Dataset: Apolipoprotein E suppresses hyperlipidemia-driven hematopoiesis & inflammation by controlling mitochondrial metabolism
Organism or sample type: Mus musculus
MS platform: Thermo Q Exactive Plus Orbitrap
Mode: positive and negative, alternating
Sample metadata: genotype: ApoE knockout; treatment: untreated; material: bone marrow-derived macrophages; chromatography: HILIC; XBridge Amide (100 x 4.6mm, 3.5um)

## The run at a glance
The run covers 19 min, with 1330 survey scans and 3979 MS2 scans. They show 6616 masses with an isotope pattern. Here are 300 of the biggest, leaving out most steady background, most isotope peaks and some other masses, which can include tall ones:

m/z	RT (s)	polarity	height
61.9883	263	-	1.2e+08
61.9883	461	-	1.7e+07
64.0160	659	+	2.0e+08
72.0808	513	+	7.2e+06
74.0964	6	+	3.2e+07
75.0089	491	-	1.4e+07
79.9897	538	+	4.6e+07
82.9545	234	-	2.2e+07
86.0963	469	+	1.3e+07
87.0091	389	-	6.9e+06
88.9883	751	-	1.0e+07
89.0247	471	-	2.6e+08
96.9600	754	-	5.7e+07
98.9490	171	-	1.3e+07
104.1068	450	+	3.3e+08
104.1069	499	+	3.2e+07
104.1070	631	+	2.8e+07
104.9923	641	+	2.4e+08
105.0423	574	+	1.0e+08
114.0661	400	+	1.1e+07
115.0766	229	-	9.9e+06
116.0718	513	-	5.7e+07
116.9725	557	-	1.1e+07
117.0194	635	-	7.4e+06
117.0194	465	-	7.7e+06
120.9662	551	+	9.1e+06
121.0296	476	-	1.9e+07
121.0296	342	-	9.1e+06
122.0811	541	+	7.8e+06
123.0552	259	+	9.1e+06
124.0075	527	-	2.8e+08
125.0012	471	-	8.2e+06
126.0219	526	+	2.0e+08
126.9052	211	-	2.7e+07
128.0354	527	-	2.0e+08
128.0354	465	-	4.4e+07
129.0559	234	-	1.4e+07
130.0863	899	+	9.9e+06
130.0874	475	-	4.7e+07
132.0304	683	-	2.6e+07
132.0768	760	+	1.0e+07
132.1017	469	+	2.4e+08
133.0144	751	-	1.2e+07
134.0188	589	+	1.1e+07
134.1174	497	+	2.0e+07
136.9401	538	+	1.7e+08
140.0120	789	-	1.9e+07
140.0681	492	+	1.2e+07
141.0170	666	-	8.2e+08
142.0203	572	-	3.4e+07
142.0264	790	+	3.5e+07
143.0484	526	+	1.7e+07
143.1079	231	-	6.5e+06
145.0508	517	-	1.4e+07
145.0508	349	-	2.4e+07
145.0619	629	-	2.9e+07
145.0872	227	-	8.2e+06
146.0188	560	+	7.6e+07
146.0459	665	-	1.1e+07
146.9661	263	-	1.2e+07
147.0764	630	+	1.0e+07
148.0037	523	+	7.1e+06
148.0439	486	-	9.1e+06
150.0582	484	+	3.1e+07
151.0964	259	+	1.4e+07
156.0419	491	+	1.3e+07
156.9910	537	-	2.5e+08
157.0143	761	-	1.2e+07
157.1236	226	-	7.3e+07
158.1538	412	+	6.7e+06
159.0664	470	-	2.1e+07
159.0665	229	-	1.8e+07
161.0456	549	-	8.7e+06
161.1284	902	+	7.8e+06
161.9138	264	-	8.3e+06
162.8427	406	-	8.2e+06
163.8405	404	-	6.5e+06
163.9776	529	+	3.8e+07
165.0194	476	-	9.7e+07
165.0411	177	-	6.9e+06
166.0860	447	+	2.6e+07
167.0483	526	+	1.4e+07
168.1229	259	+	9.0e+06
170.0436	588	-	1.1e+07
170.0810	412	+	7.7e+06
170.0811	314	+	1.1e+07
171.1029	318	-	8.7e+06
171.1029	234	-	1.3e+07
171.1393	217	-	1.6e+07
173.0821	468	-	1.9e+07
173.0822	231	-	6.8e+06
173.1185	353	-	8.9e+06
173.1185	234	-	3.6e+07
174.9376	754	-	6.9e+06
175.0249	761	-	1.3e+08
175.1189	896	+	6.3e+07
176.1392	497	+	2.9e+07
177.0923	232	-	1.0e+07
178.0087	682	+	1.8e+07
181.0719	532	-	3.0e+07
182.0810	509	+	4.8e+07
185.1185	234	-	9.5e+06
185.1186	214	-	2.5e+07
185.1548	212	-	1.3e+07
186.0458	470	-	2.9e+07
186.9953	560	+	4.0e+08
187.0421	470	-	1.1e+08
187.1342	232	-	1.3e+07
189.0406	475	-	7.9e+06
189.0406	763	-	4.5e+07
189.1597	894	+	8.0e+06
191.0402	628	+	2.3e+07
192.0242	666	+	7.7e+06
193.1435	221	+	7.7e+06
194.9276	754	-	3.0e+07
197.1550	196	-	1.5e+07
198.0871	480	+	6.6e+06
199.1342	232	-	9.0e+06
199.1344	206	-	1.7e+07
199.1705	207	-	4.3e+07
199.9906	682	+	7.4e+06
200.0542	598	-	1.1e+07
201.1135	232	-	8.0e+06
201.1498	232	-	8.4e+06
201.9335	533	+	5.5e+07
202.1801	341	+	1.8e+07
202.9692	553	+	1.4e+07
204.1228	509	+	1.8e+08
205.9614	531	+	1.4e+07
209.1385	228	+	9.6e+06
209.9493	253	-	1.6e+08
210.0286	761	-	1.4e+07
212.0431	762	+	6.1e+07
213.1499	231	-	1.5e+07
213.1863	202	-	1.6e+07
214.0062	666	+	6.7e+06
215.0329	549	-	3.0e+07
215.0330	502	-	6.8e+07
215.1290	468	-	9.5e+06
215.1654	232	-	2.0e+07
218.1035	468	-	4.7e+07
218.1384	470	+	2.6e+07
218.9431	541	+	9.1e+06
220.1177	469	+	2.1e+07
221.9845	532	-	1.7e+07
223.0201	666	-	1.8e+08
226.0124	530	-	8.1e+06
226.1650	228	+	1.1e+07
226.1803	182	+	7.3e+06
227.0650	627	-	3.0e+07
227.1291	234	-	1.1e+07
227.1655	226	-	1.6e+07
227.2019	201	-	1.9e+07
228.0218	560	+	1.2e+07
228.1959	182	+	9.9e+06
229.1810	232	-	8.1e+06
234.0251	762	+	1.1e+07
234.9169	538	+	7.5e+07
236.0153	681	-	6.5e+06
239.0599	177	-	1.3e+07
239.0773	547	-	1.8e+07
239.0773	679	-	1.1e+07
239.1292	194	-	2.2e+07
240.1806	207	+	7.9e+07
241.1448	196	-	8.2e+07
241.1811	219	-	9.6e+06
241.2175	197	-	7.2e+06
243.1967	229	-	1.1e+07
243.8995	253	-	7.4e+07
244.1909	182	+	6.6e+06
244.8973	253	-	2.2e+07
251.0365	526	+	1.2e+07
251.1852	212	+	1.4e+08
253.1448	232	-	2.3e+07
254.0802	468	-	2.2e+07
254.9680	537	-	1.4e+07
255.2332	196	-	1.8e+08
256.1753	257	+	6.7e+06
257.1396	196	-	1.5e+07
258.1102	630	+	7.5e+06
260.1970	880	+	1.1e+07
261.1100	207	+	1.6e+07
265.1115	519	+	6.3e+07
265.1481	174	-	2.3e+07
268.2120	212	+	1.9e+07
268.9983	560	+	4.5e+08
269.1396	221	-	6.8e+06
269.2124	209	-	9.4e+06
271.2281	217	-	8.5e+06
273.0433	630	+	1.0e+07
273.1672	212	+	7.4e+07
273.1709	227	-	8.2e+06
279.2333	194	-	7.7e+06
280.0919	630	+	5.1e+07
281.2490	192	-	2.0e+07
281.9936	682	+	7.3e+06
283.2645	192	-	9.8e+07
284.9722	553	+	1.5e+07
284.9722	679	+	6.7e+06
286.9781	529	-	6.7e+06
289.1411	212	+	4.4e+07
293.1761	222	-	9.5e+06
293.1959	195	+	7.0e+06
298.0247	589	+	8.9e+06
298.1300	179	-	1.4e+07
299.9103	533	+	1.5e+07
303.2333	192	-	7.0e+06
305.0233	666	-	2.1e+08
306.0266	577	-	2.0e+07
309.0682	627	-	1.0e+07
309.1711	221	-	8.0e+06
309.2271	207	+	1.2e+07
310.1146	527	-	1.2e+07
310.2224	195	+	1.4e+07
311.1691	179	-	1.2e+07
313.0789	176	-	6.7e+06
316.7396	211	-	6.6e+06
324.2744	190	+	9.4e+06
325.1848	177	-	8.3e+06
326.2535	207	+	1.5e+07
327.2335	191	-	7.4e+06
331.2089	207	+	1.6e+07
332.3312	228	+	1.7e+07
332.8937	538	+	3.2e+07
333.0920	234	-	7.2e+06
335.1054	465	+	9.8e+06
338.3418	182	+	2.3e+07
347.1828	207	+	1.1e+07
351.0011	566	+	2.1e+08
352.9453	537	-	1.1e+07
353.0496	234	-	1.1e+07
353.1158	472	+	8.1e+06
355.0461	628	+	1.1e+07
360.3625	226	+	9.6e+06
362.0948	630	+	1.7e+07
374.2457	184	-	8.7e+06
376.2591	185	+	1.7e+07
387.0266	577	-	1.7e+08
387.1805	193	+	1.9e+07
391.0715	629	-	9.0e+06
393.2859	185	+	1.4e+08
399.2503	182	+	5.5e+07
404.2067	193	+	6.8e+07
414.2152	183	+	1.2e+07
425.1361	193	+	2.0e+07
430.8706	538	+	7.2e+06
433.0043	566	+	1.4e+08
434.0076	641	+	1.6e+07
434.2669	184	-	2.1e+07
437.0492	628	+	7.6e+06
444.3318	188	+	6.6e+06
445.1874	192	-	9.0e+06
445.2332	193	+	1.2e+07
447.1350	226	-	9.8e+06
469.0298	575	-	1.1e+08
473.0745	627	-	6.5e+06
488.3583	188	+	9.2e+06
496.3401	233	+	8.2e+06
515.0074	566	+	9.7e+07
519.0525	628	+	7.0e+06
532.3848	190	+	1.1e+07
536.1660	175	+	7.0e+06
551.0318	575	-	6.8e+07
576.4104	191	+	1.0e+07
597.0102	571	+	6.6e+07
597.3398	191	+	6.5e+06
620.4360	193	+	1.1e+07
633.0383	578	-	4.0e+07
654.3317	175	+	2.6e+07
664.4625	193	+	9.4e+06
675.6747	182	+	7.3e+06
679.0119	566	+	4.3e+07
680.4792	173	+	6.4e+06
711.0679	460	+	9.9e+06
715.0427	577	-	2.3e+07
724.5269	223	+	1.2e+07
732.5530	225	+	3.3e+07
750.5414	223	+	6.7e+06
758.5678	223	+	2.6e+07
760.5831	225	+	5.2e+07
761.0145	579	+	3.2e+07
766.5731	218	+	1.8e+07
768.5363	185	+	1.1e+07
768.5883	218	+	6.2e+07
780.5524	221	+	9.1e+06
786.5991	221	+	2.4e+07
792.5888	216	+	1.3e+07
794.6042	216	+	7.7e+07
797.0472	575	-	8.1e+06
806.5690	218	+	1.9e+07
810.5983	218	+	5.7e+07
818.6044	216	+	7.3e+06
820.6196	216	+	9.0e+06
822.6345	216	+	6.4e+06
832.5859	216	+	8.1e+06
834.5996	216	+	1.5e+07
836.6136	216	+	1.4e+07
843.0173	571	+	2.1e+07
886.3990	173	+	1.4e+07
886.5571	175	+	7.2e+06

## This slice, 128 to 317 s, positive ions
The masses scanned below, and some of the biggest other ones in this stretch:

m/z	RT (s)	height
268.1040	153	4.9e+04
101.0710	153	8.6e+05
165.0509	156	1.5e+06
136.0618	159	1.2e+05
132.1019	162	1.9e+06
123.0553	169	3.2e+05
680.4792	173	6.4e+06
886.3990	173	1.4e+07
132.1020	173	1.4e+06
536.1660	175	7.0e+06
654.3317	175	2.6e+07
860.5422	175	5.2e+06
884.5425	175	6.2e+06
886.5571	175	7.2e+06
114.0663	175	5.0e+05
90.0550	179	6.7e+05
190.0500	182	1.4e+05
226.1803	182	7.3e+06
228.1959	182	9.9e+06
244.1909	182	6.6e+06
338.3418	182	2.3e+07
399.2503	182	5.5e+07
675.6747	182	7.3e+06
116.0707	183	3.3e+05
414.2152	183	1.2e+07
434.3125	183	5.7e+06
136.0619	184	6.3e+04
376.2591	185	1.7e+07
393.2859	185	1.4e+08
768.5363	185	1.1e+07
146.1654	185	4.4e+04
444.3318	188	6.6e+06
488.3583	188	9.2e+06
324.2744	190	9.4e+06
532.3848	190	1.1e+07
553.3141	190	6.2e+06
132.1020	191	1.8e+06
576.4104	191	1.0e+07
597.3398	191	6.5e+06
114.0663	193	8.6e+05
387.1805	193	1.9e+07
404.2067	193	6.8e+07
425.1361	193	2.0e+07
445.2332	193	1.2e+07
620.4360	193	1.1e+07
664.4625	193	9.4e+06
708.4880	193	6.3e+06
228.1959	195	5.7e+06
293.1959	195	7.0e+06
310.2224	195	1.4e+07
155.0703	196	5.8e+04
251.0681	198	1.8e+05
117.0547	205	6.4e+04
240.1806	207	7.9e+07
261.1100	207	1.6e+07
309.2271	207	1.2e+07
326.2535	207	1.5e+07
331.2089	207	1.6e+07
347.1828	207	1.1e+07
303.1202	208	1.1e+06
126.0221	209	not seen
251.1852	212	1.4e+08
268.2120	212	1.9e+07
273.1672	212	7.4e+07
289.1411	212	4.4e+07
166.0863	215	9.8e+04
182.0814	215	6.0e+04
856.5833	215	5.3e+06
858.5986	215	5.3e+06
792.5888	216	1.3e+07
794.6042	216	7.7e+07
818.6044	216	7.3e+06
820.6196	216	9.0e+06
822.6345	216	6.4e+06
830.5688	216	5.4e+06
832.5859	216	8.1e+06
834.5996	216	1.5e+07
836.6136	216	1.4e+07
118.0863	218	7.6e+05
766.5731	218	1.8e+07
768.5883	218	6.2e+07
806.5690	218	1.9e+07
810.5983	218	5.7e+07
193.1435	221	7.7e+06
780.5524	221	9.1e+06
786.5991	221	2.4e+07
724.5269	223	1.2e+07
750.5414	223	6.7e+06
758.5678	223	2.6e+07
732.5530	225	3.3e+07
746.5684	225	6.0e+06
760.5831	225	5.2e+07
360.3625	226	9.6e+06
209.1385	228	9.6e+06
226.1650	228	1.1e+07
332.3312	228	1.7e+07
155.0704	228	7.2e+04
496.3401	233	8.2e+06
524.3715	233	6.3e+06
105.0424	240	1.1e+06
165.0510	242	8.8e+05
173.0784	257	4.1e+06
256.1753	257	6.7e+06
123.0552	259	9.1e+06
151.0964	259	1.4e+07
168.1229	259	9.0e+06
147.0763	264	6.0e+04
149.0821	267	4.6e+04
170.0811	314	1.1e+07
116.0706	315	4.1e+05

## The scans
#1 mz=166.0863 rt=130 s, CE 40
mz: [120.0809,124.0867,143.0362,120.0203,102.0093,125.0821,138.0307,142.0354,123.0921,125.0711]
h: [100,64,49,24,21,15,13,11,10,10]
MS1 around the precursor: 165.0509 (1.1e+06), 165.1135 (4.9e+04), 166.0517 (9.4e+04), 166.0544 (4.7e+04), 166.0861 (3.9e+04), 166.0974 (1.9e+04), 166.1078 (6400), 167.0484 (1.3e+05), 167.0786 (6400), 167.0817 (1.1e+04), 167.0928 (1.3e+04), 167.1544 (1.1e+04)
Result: Tentatively Phenylalanine, NC(Cc1ccccc1)C(=O)O (C9H11NO2, [M+H]+). The spectrum may be mixed.

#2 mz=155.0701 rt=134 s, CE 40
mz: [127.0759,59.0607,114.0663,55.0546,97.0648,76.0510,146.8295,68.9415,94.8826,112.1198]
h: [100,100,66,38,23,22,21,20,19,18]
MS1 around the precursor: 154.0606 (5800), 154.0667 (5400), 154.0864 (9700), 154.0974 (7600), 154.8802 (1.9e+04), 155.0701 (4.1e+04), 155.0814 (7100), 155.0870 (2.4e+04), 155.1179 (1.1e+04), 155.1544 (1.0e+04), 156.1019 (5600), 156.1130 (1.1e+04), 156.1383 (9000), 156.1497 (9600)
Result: Tentative composition C8H11O3+. The spectrum may be mixed.

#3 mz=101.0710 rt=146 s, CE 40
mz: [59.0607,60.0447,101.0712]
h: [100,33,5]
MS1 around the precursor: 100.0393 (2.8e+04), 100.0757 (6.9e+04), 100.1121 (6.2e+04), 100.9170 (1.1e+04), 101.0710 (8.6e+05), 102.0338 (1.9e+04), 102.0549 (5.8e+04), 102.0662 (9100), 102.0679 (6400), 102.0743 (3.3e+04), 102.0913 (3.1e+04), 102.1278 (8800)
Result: The ion is C4H9N2O+. This scan alone may not settle the call.
Peak assignments:
- m/z 59.0607 C2H7N2+ (loss of C2H2O)
- m/z 60.0447 C2H6NO+ (loss of C2H3N)
- m/z 101.0712 C4H9N2O+ precursor

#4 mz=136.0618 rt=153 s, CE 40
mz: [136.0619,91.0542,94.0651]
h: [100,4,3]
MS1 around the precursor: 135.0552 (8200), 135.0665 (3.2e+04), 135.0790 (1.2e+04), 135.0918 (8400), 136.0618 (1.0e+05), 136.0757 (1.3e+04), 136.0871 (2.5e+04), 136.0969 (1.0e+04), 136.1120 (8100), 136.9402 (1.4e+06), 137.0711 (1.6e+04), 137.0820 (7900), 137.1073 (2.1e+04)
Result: The ion is C5H6N5+. This scan alone may not settle the call.

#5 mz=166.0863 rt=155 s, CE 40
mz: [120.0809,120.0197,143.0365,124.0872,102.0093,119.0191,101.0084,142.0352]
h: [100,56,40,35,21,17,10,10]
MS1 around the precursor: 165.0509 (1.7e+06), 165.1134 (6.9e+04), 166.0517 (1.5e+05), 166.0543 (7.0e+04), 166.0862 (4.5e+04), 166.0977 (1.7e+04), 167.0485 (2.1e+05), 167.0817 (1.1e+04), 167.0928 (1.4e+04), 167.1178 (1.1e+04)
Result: Tentatively Phenylalanine, NC(Cc1ccccc1)C(=O)O (C9H11NO2, [M+H]+). The spectrum may be mixed.

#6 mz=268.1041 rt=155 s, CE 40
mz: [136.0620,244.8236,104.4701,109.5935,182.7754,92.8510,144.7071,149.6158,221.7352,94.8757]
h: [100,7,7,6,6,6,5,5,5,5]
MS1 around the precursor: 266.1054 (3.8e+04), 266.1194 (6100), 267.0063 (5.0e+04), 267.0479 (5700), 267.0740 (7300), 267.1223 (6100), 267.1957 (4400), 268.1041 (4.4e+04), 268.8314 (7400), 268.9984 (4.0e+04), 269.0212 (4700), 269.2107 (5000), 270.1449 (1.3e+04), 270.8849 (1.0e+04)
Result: The ion is C10H14N5O4+.
Possible structures for C10H13N5O4 [M+H]+ (probability):
- 2-(hydroxymethyl)-5-(2-imino-1H-purin-9-yl)oxolane-3,4-diol, N=c1nc2c(c[nH]1)ncn2C1OC(CO)C(O)C1O (12%)
- Adenosine, Nc1ncnc2c1ncn2C1OC(CO)C(O)C1O (8%)
- Nc1nncc2c1ncn2C1OC(CO)C(O)C1O (4%)
- something else (76%)
Peak assignments:
- m/z 136.0620 C5H6N5+ (loss of C5H8O4)

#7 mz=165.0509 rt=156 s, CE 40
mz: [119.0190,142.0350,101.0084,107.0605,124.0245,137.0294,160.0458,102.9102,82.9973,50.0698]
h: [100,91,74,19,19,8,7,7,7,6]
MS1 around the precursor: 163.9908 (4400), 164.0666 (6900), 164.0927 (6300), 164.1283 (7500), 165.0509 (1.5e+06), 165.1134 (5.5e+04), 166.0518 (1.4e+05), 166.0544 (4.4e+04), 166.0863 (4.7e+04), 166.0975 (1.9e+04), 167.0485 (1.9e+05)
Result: Probably not a sample metabolite as such: magnesium adduct ion, MgC6H9N2O2+.

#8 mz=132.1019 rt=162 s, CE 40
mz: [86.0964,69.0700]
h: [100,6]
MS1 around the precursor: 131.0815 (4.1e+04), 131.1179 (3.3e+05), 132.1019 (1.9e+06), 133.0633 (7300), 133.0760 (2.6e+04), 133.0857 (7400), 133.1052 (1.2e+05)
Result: Tentatively Isoleucine, CCC(C)C(N)C(=O)O or a related isomer (C6H13NO2, [M+H]+). Class: Carboxylic acids and derivatives.
Possible structures for C6H13NO2 [M+H]+ (probability):
- Isoleucine, CCC(C)C(N)C(=O)O (32%)
- Leucine, CC(C)CC(N)C(=O)O (9%)
- Norleucine, CCCCC(N)C(=O)O (3%)
- something else (56%)
Peak assignments:
- m/z 69.0700 C5H9+ (loss of CH5NO2)
- m/z 86.0964 C5H12N+ (loss of CH2O2)

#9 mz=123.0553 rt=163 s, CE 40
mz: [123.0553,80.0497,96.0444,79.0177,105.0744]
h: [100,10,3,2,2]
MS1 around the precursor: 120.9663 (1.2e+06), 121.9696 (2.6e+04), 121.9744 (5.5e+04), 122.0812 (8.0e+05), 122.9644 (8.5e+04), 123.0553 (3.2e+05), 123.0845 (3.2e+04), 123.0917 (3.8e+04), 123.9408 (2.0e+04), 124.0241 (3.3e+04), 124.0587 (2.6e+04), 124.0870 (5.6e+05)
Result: Tentatively Nicotinamide, NC(=O)c1cccnc1 or a related isomer (C6H6N2O, [M+H]+). Class: Pyridines and derivatives.
Possible structures for C6H6N2O [M+H]+ (probability):
- Nicotinamide, NC(=O)c1cccnc1 (45%)
- Isonicotinamide, NC(=O)c1ccncc1 (3%)
- something else (52%)
Peak assignments:
- m/z 79.0177 C5H3O+ (loss of CH4N2)
- m/z 80.0497 C5H6N+ (loss of HNCO)
- m/z 96.0444 C5H6NO+ (loss of HCN)
- m/z 123.0553 C6H7N2O+ precursor

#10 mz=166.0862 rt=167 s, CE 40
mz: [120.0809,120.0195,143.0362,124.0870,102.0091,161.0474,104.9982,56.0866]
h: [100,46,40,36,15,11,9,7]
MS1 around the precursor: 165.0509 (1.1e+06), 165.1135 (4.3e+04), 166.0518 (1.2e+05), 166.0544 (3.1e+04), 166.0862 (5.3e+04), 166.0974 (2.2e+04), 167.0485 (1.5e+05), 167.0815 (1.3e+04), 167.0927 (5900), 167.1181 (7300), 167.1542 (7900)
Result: Tentatively Phenylalanine, NC(Cc1ccccc1)C(=O)O (C9H11NO2, [M+H]+). The spectrum may be mixed.

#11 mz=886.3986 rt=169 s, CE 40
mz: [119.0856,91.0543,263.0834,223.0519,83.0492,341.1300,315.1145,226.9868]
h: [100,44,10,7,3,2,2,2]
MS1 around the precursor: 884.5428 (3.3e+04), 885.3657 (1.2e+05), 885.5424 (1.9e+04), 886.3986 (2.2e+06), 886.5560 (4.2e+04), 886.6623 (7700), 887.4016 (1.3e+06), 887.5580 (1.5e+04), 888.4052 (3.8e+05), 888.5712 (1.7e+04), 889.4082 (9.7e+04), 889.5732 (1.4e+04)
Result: By mass alone: 119.0856 C9H11+, 91.0543 C7H7+.

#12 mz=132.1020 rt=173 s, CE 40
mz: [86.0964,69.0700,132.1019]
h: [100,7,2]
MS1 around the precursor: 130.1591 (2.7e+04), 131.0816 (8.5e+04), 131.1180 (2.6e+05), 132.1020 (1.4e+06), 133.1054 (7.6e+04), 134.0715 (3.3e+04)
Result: Tentatively Isoleucine, CCC(C)C(N)C(=O)O or a related isomer (C6H13NO2, [M+H]+). Class: Carboxylic acids and derivatives.
Possible structures for C6H13NO2 [M+H]+ (probability):
- Isoleucine, CCC(C)C(N)C(=O)O (32%)
- Leucine, CC(C)CC(N)C(=O)O (9%)
- Norleucine, CCCCC(N)C(=O)O (3%)
- something else (56%)
Peak assignments:
- m/z 69.0700 C5H9+ (loss of CH5NO2)
- m/z 86.0964 C5H12N+ (loss of CH2O2)
- m/z 132.1019 C6H14NO2+ precursor

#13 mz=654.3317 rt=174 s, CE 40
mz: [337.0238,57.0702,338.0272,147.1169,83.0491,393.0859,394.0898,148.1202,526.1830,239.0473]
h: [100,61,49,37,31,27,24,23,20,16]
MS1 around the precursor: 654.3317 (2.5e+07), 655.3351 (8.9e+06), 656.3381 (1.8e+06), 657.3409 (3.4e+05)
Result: Likely formula C33H50O8P2 ([M+NH4]+, ion C33H54NO8P2+).
Possible structures for C33H50O8P2 [M+NH4]+ (probability):
- CC(C)(C)c1ccc(OP2(=O)OCC3(CO2)COP(=O)(Oc2ccc(C(C)(C)C)cc2C(C)(C)C)OC3)c(C(C)(C)C)c1 (41%)
- something else (59%)
Peak assignments:
- m/z 57.0702 C4H9+
- m/z 83.0491 C5H7O+
- m/z 147.1169 C11H15+
- m/z 239.0473 C11H12O4P+
- m/z 337.0238 C11H15O8P2+
- m/z 393.0859 C15H23O8P2+

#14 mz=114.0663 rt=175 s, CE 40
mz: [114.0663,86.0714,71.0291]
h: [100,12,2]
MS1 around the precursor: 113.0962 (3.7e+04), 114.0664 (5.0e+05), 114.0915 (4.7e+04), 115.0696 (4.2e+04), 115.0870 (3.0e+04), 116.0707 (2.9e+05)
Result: Tentatively Creatinine, CN1CC(=O)NC1=N (C4H7N3O, [M+H]+).
Possible structures (probability):
- Creatinine, CN1CC(=O)NC1=N as [M+H]+ (64%)
- Creatine, CN(CC(=O)O)C(=N)N as [M+H-H2O]+ (3%)
- something else (33%)
Peak assignments:
- m/z 86.0714 C3H8N3+ (loss of CO)
- m/z 114.0663 C4H8N3O+ precursor

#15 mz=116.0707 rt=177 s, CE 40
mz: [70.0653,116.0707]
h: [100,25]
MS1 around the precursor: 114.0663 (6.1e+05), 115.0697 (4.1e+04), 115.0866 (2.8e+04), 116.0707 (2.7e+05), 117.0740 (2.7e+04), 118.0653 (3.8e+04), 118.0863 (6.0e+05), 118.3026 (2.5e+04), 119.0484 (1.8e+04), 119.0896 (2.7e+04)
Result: Tentatively Proline, O=C(O)C1CCCN1 (C5H9NO2, [M+H]+). Class: Carboxylic acids and derivatives.
Possible structures for C5H9NO2 [M+H]+ (probability):
- Proline, O=C(O)C1CCCN1 (67%)
- 2-(prop-1-enylamino)acetic acid, CC=CNCC(=O)O (4%)
- something else (29%)
Peak assignments:
- m/z 70.0653 C4H8N+ (loss of CH2O2)
- m/z 116.0707 C5H10NO2+ precursor

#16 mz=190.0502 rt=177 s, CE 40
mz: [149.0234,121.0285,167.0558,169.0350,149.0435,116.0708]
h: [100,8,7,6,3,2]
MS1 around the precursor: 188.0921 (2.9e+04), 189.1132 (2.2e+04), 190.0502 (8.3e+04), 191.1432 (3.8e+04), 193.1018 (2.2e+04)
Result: Tentative composition C10H8NO3+.
Peak assignments:
- m/z 121.0285 C7H5O2+ (loss of C3H3NO)
- m/z 149.0234 C8H5O3+ (loss of C2H3N)

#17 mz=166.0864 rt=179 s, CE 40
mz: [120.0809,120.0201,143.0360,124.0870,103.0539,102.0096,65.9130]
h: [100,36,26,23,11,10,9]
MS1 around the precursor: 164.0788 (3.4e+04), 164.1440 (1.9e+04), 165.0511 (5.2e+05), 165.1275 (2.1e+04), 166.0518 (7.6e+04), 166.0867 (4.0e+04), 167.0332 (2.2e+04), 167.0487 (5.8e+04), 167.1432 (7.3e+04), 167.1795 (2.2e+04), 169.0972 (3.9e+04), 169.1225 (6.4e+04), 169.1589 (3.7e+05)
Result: [M+H]+ of C9H11NO2; probably Phenylalanine, NC(Cc1ccccc1)C(=O)O or a near isomer. The spectrum may be mixed.
Possible structures for C9H11NO2 [M+H]+ (probability):
- Phenylalanine, NC(Cc1ccccc1)C(=O)O (45%)
- something else (55%)
Peak assignments:
- m/z 103.0539 C8H7+ (loss of CH5NO2)
- m/z 120.0201 C7H4O2+•
- m/z 120.0809 C8H10N+ (loss of CH2O2)

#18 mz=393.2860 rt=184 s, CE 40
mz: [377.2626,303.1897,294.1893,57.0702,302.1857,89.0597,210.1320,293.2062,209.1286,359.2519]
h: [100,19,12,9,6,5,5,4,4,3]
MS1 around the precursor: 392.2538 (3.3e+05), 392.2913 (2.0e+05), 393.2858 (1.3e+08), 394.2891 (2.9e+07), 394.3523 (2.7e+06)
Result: Tentative composition C21H37N4O3+. Much of the strong signal is not assigned to this ion.

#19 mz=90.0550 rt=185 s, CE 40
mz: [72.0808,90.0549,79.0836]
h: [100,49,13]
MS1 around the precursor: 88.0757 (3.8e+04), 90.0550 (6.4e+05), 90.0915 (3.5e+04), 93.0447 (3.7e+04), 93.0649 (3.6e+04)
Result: The ion is C3H8NO2+. This scan alone may not settle the call. Much of the strong signal is not assigned to this ion.

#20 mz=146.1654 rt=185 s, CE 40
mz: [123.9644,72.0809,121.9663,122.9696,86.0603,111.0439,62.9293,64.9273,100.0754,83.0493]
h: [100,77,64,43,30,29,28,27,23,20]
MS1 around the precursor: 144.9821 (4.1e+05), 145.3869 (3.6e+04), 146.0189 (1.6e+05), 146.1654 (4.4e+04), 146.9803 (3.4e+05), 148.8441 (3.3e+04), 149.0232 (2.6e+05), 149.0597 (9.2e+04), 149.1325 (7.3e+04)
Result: The ion is C7H20N3+. Much of the strong signal is not assigned to this ion. The spectrum may be mixed.

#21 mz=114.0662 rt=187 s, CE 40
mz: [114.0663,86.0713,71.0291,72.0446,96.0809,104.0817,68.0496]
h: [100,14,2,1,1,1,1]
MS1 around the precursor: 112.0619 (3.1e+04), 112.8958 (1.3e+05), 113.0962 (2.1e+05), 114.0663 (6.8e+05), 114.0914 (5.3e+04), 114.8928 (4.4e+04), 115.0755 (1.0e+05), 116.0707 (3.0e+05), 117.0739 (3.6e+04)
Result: Tentatively Creatinine, CN1CC(=O)NC1=N or a related isomer (C4H7N3O, [M+H]+). Class: Carboxylic acids and derivatives.
Possible structures (probability):
- Creatinine, CN1CC(=O)NC1=N as [M+H]+ (26%)
- Creatine, CN(CC(=O)O)C(=N)N as [M+H-H2O]+ (7%)
- something else (67%)
Peak assignments:
- m/z 72.0446 C3H6NO+ (loss of CH2N2)
- m/z 86.0713 C3H8N3+ (loss of CO)
- m/z 114.0663 C4H8N3O+ precursor

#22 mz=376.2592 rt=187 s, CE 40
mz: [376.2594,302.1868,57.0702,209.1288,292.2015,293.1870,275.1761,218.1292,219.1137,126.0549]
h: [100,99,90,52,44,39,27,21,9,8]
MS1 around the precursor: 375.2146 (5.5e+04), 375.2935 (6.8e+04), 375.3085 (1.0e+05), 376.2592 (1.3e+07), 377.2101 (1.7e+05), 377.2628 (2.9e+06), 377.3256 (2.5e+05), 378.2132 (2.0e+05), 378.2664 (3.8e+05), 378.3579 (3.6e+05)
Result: Elutes with scan 18, and together they fit one molecule, C21H33N3O3, as [M+NH4]+ there and [M+H]+ here. [M+H]+ of C21H33N3O3, probably CC(C)(C)C(=O)Nc1cc(NC(=O)C(C)(C)C)cc(NC(=O)C(C)(C)C)c1. Class: Benzene and substituted derivatives.
Possible structures for C21H33N3O3 [M+H]+ (probability):
- CC(C)(C)C(=O)Nc1cc(NC(=O)C(C)(C)C)cc(NC(=O)C(C)(C)C)c1 (75%)
- something else (25%)
Peak assignments:
- m/z 57.0702 C4H9+
- m/z 126.0549 C6H8NO2+
- m/z 209.1288 C11H17N2O2+ (loss of C10H17NO)
- m/z 218.1292 C12H16N3O+ (loss of C9H18O2)
- m/z 219.1137 C12H15N2O2+ (loss of C9H19NO)
- m/z 275.1761 C16H23N2O2+ (loss of C5H11NO)
- m/z 292.2015 C16H26N3O2+ (loss of C5H8O)
- m/z 293.1870 C16H25N2O3+ (loss of C5H9N)
- m/z 302.1868 C17H24N3O2+ (loss of C4H10O)
- m/z 376.2594 C21H34N3O3+ precursor

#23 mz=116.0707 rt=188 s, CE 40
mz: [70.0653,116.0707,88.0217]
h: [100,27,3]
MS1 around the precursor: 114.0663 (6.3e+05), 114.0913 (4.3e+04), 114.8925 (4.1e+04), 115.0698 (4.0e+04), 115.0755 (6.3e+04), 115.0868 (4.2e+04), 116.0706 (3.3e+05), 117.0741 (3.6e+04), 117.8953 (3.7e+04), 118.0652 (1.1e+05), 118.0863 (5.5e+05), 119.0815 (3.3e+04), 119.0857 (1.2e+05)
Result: Likely formula C5H9NO2 ([M+H]+, ion C5H10NO2+). Class: Carboxylic acids and derivatives.
Possible structures for C5H9NO2 [M+H]+ (probability):
- Proline, O=C(O)C1CCCN1 (34%)
- Allylglycine, C=CCC(N)C(=O)O (4%)
- something else (62%)
Peak assignments:
- m/z 70.0653 C4H8N+ (loss of CH2O2)
- m/z 116.0707 C5H10NO2+ precursor

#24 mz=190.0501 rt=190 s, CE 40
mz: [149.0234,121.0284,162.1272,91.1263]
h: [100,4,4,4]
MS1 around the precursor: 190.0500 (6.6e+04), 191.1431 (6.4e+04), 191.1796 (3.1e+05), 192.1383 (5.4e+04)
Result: Tentative composition C10H8NO3+.
Peak assignments:
- m/z 121.0284 C7H5O2+ (loss of C3H3NO)
- m/z 149.0234 C8H5O3+ (loss of C2H3N)

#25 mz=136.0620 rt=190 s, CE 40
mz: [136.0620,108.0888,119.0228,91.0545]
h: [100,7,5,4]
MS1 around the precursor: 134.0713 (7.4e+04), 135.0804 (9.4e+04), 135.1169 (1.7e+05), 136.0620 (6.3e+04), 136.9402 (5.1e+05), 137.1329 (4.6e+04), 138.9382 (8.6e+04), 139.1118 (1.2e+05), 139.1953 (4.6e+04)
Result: Tentative composition C5H6N5+.

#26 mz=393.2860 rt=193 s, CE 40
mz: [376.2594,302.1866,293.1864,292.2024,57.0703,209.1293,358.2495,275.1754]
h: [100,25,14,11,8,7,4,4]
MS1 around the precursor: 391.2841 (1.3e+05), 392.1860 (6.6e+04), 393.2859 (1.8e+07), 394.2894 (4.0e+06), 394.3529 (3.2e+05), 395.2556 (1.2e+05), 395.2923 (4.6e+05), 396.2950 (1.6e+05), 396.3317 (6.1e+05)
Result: Appears at about the same time as scan 22, and together they fit one molecule, C21H33N3O3, as [M+H]+ there and [M+NH4]+ here. Tentatively CC(C)(C)C(=O)Nc1cc(NC(=O)C(C)(C)C)cc(NC(=O)C(C)(C)C)c1 (C21H33N3O3, [M+NH4]+). Class: Benzene and substituted derivatives.
Possible structures for C21H33N3O3 [M+NH4]+ (probability):
- CC(C)(C)C(=O)Nc1cc(NC(=O)C(C)(C)C)cc(NC(=O)C(C)(C)C)c1 (65%)
- N-[3,5-bis(2-methylbutanoylamino)phenyl]-2-methylbutanamide, CCC(C)C(=O)Nc1cc(NC(=O)C(C)CC)cc(NC(=O)C(C)CC)c1 (5%)
- something else (30%)
Peak assignments:
- m/z 57.0703 C4H9+
- m/z 209.1293 C11H17N2O2+ (loss of C10H20N2O)
- m/z 292.2024 C16H26N3O2+ (loss of C5H11NO)
- m/z 293.1864 C16H25N2O3+ (loss of C5H12N2)
- m/z 376.2594 C21H34N3O3+ (loss of NH3)

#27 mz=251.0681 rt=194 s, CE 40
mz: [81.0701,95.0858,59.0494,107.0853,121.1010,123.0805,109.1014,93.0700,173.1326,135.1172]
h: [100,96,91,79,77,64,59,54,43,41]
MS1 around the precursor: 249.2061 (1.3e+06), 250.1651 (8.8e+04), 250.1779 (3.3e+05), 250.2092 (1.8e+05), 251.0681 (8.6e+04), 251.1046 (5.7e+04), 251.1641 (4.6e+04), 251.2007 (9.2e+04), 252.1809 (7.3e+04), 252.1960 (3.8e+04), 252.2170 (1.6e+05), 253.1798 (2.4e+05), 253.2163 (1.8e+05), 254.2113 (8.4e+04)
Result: Candidate ion formulas, none certain: C9H16O6P+, score 0.41. By mass alone: 123.0805 C8H11O+, 109.1014 C8H13+, 107.0853 C8H11+, 95.0858 C7H11+, 93.0700 C7H9+, 81.0701 C6H9+, 59.0494 C3H7O+. The spectrum may be mixed.

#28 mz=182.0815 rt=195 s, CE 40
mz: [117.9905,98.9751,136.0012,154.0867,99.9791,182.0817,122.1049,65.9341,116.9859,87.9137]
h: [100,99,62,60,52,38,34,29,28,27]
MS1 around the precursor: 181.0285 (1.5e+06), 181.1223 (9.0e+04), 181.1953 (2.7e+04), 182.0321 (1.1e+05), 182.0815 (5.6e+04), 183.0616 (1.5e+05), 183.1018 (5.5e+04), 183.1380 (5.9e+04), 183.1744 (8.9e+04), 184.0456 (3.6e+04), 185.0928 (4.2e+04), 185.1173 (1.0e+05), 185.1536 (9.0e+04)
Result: Tentative composition C9H12NO3+. This scan alone may not settle the call. Much of the strong signal is not assigned to this ion. The spectrum may be mixed.

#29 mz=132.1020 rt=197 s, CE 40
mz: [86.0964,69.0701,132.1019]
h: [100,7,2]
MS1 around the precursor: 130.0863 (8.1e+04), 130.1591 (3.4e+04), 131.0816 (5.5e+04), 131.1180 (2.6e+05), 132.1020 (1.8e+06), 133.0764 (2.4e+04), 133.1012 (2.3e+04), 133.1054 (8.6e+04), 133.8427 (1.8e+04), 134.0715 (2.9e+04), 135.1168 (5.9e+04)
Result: Tentatively Isoleucine, CCC(C)C(N)C(=O)O or a related isomer (C6H13NO2, [M+H]+). Class: Carboxylic acids and derivatives.
Possible structures for C6H13NO2 [M+H]+ (probability):
- Isoleucine, CCC(C)C(N)C(=O)O (32%)
- Leucine, CC(C)CC(N)C(=O)O (9%)
- Norleucine, CCCCC(N)C(=O)O (3%)
- something else (56%)
Peak assignments:
- m/z 69.0701 C5H9+ (loss of CH5NO2)
- m/z 86.0964 C5H12N+ (loss of CH2O2)
- m/z 132.1019 C6H14NO2+ precursor

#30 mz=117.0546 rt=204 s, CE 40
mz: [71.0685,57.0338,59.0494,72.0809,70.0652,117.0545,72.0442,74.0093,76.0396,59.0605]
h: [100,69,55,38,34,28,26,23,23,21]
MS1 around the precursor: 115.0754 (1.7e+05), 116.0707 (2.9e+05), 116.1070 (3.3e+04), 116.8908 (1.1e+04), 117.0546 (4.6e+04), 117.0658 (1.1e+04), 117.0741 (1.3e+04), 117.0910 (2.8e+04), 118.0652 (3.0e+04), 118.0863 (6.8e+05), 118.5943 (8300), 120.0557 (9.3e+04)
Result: Neutral losses: C2H4O2 to 57.0338. By mass alone: 76.0396 C2H6NO2+, 72.0442 C3H6NO+, 59.0605 C2H7N2+, 59.0494 C3H7O+, 57.0338 C3H5O+. The spectrum may be mixed.

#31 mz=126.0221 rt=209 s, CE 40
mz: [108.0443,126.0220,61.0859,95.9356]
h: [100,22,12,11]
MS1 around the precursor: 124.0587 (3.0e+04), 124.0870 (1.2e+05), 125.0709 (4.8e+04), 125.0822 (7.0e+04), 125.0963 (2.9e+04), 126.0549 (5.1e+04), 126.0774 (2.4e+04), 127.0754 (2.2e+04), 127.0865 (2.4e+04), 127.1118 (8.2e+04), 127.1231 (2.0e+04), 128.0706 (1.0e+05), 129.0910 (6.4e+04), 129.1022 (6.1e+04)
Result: Tentative composition C2H8NO3S+.

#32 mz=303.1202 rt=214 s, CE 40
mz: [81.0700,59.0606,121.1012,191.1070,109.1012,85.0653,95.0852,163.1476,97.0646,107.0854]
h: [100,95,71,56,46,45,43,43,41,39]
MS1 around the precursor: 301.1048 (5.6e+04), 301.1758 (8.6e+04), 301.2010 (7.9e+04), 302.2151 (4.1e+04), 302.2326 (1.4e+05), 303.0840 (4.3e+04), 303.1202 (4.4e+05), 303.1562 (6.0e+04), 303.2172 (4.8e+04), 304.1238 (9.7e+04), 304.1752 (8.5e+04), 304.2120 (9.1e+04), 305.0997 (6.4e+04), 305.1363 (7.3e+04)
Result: Tentative composition C15H20NaO5+.
Peak assignments:
- m/z 81.0700 C6H9+
- m/z 85.0653 C5H9O+
- m/z 95.0852 C7H11+
- m/z 97.0646 C6H9O+
- m/z 107.0854 C8H11+ (loss of C7H9NaO5)
- m/z 109.1012 C8H13+ (loss of C7H7NaO5)
- m/z 121.1012 C9H13+ (loss of C6H7NaO5)
- m/z 163.1476 C12H19+ (loss of C3HNaO5)
- m/z 191.1070 C12H15O2+ (loss of C3H5NaO3)

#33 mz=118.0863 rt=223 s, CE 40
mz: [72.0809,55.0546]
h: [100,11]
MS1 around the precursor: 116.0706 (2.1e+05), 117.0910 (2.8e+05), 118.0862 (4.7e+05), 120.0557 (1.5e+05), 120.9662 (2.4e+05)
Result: The ion is C5H12NO2+. Class: Carboxylic acids and derivatives.
Peak assignments:
- m/z 55.0546 C4H7+ (loss of CH5NO2)
- m/z 72.0809 C4H10N+ (loss of CH2O2)

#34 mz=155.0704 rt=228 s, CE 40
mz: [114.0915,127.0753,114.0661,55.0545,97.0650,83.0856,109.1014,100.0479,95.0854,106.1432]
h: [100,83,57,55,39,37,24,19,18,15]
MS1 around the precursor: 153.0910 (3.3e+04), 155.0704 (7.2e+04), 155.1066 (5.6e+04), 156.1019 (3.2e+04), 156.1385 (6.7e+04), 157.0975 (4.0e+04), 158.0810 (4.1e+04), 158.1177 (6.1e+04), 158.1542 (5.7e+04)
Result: The ion is C8H11O3+.
Peak assignments:
- m/z 55.0545 C4H7+ (loss of C4H4O3)
- m/z 83.0856 C6H11+ (loss of C2O3)
- m/z 97.0650 C6H9O+ (loss of C2H2O2)
- m/z 127.0753 C7H11O2+ (loss of CO)

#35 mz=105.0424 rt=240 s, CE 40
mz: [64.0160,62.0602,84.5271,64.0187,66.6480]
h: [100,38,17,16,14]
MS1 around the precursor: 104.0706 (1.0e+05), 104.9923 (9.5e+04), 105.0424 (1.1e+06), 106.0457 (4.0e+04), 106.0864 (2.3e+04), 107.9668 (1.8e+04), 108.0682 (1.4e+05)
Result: Tentative composition C4H6N2Na+.
Peak assignments:
- m/z 64.0160 C2H3NNa+ (loss of C2H3N)
- m/z 64.0187 C4H2N+

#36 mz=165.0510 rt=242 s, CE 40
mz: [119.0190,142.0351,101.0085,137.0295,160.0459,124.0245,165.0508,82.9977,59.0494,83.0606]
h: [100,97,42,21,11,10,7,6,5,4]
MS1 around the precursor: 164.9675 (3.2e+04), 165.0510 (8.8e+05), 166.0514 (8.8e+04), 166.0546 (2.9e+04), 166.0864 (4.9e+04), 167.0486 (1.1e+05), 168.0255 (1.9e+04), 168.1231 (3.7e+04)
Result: Probably not a sample metabolite as such: magnesium adduct ion, MgC6H9N2O2+.

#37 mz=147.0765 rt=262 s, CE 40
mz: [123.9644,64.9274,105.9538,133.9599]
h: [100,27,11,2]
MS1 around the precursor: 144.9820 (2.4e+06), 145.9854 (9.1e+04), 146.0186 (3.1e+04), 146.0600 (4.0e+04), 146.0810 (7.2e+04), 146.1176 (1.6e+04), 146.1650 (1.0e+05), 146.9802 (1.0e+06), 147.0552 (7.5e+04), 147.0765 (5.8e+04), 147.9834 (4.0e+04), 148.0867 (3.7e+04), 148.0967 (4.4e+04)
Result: The ion is C5H11N2O3+. Much of the strong signal is not assigned to this ion. The spectrum may be mixed.

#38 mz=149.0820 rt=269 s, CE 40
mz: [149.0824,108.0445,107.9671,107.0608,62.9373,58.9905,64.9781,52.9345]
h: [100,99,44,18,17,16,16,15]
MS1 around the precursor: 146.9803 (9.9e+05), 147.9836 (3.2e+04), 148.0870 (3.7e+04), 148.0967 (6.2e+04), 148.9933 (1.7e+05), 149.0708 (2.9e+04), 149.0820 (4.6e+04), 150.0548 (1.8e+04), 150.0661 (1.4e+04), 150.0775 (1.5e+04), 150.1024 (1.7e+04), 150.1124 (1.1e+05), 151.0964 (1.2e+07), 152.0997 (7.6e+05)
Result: By mass alone: 108.0445 C6H6NO+, 107.0608 C6H7N2+. The spectrum may be mixed.

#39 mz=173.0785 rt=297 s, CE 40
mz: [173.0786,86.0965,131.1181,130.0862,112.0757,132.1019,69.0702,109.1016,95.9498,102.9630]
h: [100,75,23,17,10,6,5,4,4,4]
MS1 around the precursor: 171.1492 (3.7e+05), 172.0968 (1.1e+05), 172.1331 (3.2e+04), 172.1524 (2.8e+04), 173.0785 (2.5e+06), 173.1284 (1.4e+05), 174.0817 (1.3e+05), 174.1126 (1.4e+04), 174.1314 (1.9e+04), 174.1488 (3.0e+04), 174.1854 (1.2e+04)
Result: Not annotated.

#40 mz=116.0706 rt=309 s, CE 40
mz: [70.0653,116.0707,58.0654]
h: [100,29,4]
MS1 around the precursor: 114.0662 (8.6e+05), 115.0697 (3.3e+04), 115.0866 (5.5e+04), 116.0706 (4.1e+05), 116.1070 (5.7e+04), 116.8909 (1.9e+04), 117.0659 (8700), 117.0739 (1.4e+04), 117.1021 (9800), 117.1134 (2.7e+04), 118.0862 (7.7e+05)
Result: [M+H]+ of C5H9NO2; probably Proline, O=C(O)C1CCCN1 or a near isomer.
Possible structures for C5H9NO2 [M+H]+ (probability):
- Proline, O=C(O)C1CCCN1 (49%)
- something else (51%)
Peak assignments:
- m/z 58.0654 C3H8N+ (loss of C2H2O2)
- m/z 70.0653 C4H8N+ (loss of CH2O2)
- m/z 116.0707 C5H10NO2+ precursor

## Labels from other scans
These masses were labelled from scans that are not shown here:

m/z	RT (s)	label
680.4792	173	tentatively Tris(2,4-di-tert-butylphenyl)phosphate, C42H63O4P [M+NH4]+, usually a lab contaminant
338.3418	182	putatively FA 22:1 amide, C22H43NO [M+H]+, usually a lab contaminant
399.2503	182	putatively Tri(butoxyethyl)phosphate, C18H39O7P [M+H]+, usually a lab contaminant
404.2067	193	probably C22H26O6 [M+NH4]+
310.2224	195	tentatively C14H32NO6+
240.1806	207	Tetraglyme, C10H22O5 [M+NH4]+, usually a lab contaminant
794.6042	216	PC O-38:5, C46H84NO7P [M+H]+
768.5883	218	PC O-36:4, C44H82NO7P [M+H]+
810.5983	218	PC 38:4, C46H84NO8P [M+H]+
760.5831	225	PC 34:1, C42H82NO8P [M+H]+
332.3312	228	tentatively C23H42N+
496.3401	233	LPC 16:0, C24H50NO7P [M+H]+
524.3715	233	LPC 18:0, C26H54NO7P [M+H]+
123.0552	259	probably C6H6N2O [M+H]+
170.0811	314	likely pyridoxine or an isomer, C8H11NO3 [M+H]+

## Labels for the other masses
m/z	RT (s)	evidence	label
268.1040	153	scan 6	C10H14N5O4+
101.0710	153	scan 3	probably C4H9N2O+
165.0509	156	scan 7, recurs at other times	probably a magnesium adduct ion (perhaps background, or a peak's tail)
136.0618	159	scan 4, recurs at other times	probably C5H6N5+ (perhaps background, or a peak's tail)
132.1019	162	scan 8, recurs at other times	tentatively Isoleucine or an isomer, C6H13NO2 [M+H]+ (perhaps background, or a peak's tail)
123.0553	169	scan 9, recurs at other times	tentatively Nicotinamide or an isomer, C6H6N2O [M+H]+ (perhaps background, or a peak's tail)
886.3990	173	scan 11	unknown
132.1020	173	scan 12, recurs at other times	tentatively Isoleucine or an isomer, C6H13NO2 [M+H]+ (perhaps background, or a peak's tail)
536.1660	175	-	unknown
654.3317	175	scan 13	probably C33H50O8P2 [M+NH4]+
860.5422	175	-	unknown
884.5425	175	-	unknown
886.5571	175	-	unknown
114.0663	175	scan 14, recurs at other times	tentatively Creatinine, C4H7N3O [M+H]+ (perhaps background, or a peak's tail)
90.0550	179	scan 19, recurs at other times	probably C3H8NO2+ (the spectrum may be mixed) (perhaps background, or a peak's tail)
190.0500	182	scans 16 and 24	tentatively C10H8NO3+
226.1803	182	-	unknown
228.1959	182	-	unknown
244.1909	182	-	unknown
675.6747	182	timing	probably [2M+H]+ of the molecule that gives 338.3418 (putatively FA 22:1 amide), usually a lab contaminant
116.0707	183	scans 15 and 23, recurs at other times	tentatively Proline, C5H9NO2 [M+H]+ (perhaps background, or a peak's tail)
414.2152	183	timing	probably [M+K]+ of the molecule that gives 376.2591 (C21H33N3O3), usually a lab contaminant
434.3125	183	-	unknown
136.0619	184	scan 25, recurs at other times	tentatively C5H6N5+ (perhaps background, or a peak's tail)
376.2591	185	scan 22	likely CC(C)(C)C(=O)Nc1cc(NC(=O)C(C)(C)C)cc(NC(=O)C(C)(C)C)c1, C21H33N3O3 [M+H]+, usually a lab contaminant
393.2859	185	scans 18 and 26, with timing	probably [M+NH4]+ of the molecule that gives 376.2591 (C21H33N3O3), usually a lab contaminant
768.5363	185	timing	probably [2M+NH4]+ of the molecule that gives 376.2591 (C21H33N3O3), usually a lab contaminant
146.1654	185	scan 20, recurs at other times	probably C7H20N3+ (the spectrum may be mixed) (perhaps background, or a peak's tail)
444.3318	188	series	probably a PEG-type polymer or detergent, in a series with steps of C2H4O
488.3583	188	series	probably a PEG-type polymer or detergent, in a series with steps of C2H4O
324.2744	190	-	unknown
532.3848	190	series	probably a PEG-type polymer or detergent, in a series with steps of C2H4O
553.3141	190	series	probably a PEG-type polymer or detergent, in a series with steps of C2H4O
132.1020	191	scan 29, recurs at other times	tentatively Isoleucine or an isomer, C6H13NO2 [M+H]+ (perhaps background, or a peak's tail)
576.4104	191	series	probably a PEG-type polymer or detergent, in a series with steps of C2H4O
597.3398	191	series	probably a PEG-type polymer or detergent, in a series with steps of C2H4O
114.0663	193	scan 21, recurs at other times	tentatively Creatinine or an isomer, C4H7N3O [M+H]+ (perhaps background, or a peak's tail)
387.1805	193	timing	probably [M+H]+ of the molecule that gives 404.2067 (C22H26O6)
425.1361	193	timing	probably [M+K]+ of the molecule that gives 404.2067 (C22H26O6)
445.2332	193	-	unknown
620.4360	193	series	probably a PEG-type polymer or detergent, in a series with steps of C2H4O
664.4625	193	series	probably a PEG-type polymer or detergent, in a series with steps of C2H4O
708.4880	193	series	probably a PEG-type polymer or detergent, in a series with steps of C2H4O
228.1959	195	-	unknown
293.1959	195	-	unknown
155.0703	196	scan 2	tentatively C8H11O3+ (the spectrum may be mixed)
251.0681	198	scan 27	unknown
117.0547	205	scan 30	unknown
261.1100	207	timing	probably [M+K]+ of the molecule that gives 240.1806 (Tetraglyme), usually a lab contaminant
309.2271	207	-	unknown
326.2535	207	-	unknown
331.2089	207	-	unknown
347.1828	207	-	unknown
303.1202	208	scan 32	tentatively C15H20NaO5+
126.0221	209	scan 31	tentatively C2H8NO3S+ (not in the survey scan, so doubtful)
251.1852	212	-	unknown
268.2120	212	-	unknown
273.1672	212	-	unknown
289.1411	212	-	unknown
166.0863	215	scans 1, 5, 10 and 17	likely Phenylalanine or an isomer, C9H11NO2 [M+H]+ (the spectrum may be mixed)
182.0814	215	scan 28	tentatively C9H12NO3+ (the spectrum may be mixed)
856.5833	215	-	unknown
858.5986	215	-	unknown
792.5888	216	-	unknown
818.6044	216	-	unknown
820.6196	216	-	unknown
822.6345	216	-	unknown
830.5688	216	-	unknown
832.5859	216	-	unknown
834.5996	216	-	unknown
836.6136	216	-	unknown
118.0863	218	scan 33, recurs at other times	C5H12NO2+ (perhaps background, or a peak's tail)
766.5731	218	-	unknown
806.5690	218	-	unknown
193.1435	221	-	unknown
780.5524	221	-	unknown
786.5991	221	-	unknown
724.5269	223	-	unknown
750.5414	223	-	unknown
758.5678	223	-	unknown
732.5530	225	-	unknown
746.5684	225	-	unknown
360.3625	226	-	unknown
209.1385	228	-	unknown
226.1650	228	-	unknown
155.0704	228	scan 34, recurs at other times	C8H11O3+ (perhaps background, or a peak's tail)
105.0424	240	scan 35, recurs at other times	tentatively C4H6N2Na+ (perhaps background, or a peak's tail)
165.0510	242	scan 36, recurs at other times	probably a magnesium adduct ion (perhaps background, or a peak's tail)
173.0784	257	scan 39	unknown
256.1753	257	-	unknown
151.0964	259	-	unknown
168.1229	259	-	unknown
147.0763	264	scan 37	probably C5H11N2O3+ (the spectrum may be mixed)
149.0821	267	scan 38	unknown
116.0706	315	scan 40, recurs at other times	likely Proline or an isomer, C5H9NO2 [M+H]+ (perhaps background, or a peak's tail)

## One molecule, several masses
- At 182 s, 2 masses probably come from one molecule, putatively FA 22:1 amide (C22H43NO), usually a lab contaminant: 338.3418 [M+H]+ and 675.6747 [2M+H]+.
- At 185 s, 4 masses probably come from one molecule, likely CC(C)(C)C(=O)Nc1cc(NC(=O)C(C)(C)C)cc(NC(=O)C(C)(C)C)c1 (C21H33N3O3), usually a lab contaminant: 376.2591 [M+H]+, 393.2859 [M+NH4]+, 414.2152 [M+K]+ and 768.5363 [2M+NH4]+.
- At 193 s, 3 masses probably come from one molecule, C22H26O6: 404.2067 [M+NH4]+, 387.1805 [M+H]+ and 425.1361 [M+K]+.
- At 207 s, 2 masses probably come from one molecule, Tetraglyme (C10H22O5), usually a lab contaminant: 240.1806 [M+NH4]+ and 261.1100 [M+K]+.